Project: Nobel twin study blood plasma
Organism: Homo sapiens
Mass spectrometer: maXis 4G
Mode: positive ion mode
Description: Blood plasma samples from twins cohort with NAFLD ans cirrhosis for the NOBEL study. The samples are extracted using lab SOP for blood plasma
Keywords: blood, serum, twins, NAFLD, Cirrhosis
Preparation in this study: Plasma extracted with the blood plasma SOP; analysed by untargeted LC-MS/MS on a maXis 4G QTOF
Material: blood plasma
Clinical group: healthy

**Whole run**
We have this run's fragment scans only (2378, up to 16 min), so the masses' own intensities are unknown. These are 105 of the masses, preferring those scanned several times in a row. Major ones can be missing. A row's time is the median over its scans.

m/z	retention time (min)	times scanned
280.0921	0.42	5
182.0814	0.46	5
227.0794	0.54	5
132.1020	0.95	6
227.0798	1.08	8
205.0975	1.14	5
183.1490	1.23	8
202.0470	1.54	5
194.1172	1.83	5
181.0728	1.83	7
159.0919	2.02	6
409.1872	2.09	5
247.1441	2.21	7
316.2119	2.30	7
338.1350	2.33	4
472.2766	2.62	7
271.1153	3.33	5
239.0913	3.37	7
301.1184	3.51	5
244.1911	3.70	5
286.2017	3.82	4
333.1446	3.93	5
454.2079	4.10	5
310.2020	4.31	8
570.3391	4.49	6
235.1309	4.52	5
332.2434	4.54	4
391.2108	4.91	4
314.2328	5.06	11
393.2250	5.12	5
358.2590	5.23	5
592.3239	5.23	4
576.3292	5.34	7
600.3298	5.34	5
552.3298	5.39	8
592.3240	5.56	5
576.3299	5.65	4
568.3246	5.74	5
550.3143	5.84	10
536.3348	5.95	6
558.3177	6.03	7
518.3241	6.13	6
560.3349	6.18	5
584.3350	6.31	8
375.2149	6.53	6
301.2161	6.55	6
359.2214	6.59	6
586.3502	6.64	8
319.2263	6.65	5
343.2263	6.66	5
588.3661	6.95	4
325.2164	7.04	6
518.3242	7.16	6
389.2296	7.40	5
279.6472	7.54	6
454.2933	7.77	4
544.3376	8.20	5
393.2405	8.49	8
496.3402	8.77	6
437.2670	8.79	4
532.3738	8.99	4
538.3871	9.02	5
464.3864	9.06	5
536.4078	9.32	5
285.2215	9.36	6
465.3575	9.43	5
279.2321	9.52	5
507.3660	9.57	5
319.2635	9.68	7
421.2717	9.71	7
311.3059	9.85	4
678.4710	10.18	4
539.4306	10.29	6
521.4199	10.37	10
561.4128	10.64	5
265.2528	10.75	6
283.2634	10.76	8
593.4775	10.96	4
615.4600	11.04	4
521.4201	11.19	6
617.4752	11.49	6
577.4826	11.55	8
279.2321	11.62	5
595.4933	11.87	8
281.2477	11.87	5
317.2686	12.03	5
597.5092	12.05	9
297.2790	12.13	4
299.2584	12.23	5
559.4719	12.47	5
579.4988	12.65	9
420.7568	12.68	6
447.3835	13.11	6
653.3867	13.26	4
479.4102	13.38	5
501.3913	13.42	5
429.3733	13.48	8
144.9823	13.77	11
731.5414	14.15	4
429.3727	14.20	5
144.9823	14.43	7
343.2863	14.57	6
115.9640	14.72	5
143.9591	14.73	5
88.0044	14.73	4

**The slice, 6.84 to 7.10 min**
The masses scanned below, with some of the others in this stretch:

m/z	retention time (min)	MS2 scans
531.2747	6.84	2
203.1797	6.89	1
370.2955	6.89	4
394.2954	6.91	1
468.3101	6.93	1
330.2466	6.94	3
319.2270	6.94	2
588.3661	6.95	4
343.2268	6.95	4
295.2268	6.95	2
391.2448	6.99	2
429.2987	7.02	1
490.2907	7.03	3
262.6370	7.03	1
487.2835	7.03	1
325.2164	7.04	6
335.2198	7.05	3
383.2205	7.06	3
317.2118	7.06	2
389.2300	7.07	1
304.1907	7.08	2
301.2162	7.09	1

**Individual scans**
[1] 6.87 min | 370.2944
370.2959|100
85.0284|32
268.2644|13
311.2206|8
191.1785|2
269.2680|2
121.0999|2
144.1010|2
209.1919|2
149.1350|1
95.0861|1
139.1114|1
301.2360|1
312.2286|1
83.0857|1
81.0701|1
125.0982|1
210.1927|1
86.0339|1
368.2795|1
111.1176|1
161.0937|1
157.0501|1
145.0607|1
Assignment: Fragments are those of a acylcarnitine. Mass fits CAR 14:1, C21H39NO4, as [M+H]+.
Assigned peaks:
85.0284 C4H5O2+
95.0861 C7H11+
139.1114 C9H15O+
268.2644 C17H34NO+
370.2959 precursor

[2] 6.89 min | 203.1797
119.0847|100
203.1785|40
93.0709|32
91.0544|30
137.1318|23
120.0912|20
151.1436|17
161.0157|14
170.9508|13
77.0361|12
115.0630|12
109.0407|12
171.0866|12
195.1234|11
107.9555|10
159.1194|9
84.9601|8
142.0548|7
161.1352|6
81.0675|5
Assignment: Composition C15H23+; not identified further.
Assigned peaks:
91.0544 C7H7+
93.0709 C7H9+
119.0847 C9H11+ loss of C6H12
137.1318 C10H17+ loss of C5H6
203.1785 precursor

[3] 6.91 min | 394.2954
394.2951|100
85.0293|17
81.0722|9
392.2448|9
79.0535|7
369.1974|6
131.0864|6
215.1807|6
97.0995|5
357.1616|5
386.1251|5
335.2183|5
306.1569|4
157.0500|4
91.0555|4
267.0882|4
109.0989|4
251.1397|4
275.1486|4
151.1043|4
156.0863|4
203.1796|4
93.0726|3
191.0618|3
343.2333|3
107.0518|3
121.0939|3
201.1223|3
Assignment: Tentative composition C23H40NO4+.

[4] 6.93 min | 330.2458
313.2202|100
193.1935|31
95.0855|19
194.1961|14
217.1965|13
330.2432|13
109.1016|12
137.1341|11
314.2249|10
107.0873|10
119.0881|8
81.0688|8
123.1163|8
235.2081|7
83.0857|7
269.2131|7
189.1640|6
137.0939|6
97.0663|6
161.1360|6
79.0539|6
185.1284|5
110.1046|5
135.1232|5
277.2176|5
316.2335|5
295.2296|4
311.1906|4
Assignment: Tentative composition C18H36NO2S+. A better scan would help confirm this.
Assigned peaks:
79.0539 C6H7+
83.0857 C6H11+
95.0855 C7H11+
109.1016 C8H13+
119.0881 C6H15S+
123.1163 C9H15+
161.1360 C9H21S+
313.2202 C18H33O2S+ loss of NH3
330.2432 precursor

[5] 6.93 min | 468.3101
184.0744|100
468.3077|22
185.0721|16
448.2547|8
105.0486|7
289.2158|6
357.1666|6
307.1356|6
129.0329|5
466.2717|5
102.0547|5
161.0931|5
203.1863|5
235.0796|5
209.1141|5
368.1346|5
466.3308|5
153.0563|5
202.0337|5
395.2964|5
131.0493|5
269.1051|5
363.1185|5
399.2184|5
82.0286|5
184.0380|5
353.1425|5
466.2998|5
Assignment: Composition C22H47NO7P+; not identified further. A better scan would help confirm this.
Assigned peaks:
82.0286 C4H4NO+
102.0547 C4H8NO2+
129.0329 C9H5O+
131.0493 C9H7O+
184.0380 C4H11NO5P+
184.0744 C5H15NO4P+
289.2158 C19H29O2+
468.3077 precursor

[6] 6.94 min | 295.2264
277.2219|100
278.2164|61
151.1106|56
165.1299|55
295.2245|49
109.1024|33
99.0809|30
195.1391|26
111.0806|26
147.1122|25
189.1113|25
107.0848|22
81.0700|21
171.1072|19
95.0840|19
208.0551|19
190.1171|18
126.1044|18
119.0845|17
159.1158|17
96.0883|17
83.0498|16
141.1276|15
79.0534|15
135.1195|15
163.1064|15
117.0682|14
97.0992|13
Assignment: Tentative composition C18H31O3+. Much of the strong signal is not assigned to this ion.

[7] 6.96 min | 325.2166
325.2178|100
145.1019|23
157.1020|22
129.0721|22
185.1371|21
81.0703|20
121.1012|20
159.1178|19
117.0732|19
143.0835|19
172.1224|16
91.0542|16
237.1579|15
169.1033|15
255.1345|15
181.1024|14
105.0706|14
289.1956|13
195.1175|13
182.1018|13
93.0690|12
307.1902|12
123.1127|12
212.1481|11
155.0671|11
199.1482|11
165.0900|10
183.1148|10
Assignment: Composition C22H29O2+; not identified further.

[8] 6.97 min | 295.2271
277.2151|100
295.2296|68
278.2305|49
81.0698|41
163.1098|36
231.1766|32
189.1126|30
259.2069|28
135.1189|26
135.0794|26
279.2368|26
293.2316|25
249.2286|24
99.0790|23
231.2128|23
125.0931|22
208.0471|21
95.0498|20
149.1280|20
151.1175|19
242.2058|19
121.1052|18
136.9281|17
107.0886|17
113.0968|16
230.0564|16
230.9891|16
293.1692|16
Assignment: Precursor loses 2 H2O to 259.2069. Small ions: 81.0698 C6H9+. No confident formula. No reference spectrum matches.

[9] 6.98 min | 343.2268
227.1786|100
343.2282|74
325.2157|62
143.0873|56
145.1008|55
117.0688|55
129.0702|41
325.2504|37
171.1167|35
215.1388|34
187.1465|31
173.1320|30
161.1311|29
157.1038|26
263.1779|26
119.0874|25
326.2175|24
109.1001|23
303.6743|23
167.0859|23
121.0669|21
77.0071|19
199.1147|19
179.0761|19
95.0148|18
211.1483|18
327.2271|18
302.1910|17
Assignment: Composition C22H31O3+; not identified further.

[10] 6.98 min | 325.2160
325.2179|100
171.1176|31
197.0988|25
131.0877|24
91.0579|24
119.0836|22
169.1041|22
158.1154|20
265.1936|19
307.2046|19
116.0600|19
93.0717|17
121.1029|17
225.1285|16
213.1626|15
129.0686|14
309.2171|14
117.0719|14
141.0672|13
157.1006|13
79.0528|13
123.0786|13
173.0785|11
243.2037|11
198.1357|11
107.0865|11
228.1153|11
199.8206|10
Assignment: Tentative composition C22H29O2+.

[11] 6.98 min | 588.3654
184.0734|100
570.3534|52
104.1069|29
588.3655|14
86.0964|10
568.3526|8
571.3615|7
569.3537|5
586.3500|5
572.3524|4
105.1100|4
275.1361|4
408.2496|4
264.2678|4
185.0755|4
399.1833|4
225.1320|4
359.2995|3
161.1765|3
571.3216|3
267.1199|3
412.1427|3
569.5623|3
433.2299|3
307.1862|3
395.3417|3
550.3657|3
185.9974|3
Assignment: Likely formula C30H54NO8P ([M+H]+, ion C30H55NO8P+).
Assigned peaks:
86.0964 C5H12N+
104.1069 C5H14NO+
184.0734 C5H15NO4P+
588.3655 precursor

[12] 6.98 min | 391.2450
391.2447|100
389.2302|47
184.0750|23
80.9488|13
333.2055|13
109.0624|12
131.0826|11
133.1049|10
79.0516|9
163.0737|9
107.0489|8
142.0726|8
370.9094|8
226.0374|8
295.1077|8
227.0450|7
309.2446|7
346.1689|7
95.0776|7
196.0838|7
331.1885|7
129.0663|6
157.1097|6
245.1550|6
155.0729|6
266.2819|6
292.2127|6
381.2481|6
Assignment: Small ions: 129.0663 C5H9N2O2+, 107.0489 C7H7O+. No confident formula. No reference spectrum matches.

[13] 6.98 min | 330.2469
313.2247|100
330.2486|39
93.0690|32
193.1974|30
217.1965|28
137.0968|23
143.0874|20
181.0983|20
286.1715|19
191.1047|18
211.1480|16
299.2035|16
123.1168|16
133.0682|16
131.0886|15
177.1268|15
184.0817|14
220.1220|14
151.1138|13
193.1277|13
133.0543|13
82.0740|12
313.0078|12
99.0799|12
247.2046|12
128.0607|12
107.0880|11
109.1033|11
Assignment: Tentative composition C18H36NO2S+. A better scan would help confirm this.

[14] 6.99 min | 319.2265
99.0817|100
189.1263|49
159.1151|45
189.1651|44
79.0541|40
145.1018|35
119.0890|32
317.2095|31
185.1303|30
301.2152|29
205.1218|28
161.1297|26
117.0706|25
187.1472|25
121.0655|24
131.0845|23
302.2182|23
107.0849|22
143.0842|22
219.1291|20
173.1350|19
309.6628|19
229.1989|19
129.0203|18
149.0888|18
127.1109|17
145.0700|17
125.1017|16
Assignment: Precursor loses H2O to 301.2152. Small ions: 145.1018 C11H13+, 79.0541 C6H7+. No confident formula. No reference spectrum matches.

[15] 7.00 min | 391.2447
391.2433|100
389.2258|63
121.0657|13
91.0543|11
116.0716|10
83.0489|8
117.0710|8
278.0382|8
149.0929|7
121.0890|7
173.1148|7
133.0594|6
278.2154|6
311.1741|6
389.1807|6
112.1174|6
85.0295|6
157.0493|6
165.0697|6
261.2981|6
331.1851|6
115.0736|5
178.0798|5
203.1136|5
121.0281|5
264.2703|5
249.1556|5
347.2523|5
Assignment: Small ions: 121.0281 C7H5O2+, 91.0543 C7H7+, 83.0489 C5H7O+. Commonly read as 91.0543 (benzyl or tropylium), though other structures fit. No confident formula. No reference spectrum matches.

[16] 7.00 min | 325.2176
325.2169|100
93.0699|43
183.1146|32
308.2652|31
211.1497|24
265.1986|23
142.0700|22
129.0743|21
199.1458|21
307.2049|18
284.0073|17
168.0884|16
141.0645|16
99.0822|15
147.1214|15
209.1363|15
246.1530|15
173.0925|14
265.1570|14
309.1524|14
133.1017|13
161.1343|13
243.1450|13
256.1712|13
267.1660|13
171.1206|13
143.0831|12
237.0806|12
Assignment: Tentative composition C22H29O2+. A better scan would help confirm this. Much of the strong signal is not assigned to this ion.

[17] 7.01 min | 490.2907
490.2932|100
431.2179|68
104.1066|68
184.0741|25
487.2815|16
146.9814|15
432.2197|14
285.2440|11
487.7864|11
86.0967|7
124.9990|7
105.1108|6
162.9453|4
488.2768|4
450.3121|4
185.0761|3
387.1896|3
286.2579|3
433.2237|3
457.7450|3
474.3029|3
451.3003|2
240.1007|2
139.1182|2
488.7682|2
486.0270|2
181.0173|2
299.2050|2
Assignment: A weak lead: LPC 14:0, C22H46NO7P, [M+Na]+.
Assigned peaks:
86.0967 C5H12N+
104.1066 C5H14NO+
146.9814 C2H5NaO4P+
431.2179 C19H37NaO7P+ loss of C3H9N
490.2932 precursor

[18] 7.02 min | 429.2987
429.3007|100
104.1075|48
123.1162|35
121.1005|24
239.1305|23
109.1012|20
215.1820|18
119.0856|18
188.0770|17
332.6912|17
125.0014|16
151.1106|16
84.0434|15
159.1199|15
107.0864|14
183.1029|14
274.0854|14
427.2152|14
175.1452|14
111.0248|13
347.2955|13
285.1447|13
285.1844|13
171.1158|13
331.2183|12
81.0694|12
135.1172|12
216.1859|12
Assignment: Composition C27H41O4+; not identified further. A better scan would help confirm this.

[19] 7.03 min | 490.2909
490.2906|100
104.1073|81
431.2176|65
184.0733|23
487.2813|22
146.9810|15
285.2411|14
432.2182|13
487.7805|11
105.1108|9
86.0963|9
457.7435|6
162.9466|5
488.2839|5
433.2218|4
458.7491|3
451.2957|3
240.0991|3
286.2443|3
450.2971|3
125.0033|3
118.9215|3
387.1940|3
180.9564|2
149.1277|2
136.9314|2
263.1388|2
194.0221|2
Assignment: A weak lead: LPC 14:0, C22H46NO7P, [M+Na]+.
Assigned peaks:
86.0963 C5H12N+
104.1073 C5H14NO+
146.9810 C2H5NaO4P+
431.2176 C19H37NaO7P+ loss of C3H9N

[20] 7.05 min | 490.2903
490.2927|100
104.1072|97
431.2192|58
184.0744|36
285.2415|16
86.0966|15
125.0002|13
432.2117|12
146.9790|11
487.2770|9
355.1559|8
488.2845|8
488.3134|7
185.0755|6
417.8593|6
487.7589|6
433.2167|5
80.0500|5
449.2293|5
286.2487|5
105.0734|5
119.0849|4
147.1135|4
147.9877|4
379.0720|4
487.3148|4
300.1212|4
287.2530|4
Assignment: A weak lead: LPC 14:0, C22H46NO7P, [M+Na]+.
Assigned peaks:
80.0500 C5H6N+
86.0966 C5H12N+
104.1072 C5H14NO+
432.2117 C18H36NNaO7P+ loss of C4H10
490.2927 precursor

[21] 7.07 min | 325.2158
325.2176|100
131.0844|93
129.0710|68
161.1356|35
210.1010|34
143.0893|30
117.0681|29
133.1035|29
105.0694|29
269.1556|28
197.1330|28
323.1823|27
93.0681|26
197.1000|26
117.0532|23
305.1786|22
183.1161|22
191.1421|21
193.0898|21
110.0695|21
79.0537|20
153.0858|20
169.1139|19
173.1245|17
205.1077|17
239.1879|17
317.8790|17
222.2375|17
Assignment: Composition C22H29O2+; not identified further. A better scan would help confirm this. Much of the strong signal is not assigned to this ion.

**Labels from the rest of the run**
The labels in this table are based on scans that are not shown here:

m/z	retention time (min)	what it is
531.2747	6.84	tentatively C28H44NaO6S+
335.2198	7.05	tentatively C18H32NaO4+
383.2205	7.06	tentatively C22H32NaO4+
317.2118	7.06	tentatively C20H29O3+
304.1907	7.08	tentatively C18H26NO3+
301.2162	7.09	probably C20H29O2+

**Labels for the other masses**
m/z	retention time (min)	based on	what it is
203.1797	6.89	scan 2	C15H23+
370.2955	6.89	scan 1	CAR 14:1, C21H39NO4 [M+H]+
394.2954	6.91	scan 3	tentatively C23H40NO4+
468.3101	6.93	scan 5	probably C22H47NO7P+
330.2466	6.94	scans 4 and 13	tentatively C18H36NO2S+
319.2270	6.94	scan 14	not assigned
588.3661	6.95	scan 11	probably C30H54NO8P [M+H]+
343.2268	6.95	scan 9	probably C22H31O3+
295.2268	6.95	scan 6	tentatively C18H31O3+ (the spectrum may be mixed)
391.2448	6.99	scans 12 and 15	not assigned
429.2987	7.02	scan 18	probably C27H41O4+
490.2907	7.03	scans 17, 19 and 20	tentatively LPC 14:0, C22H46NO7P [M+Na]+
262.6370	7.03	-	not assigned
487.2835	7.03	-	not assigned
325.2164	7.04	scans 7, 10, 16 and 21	probably C22H29O2+
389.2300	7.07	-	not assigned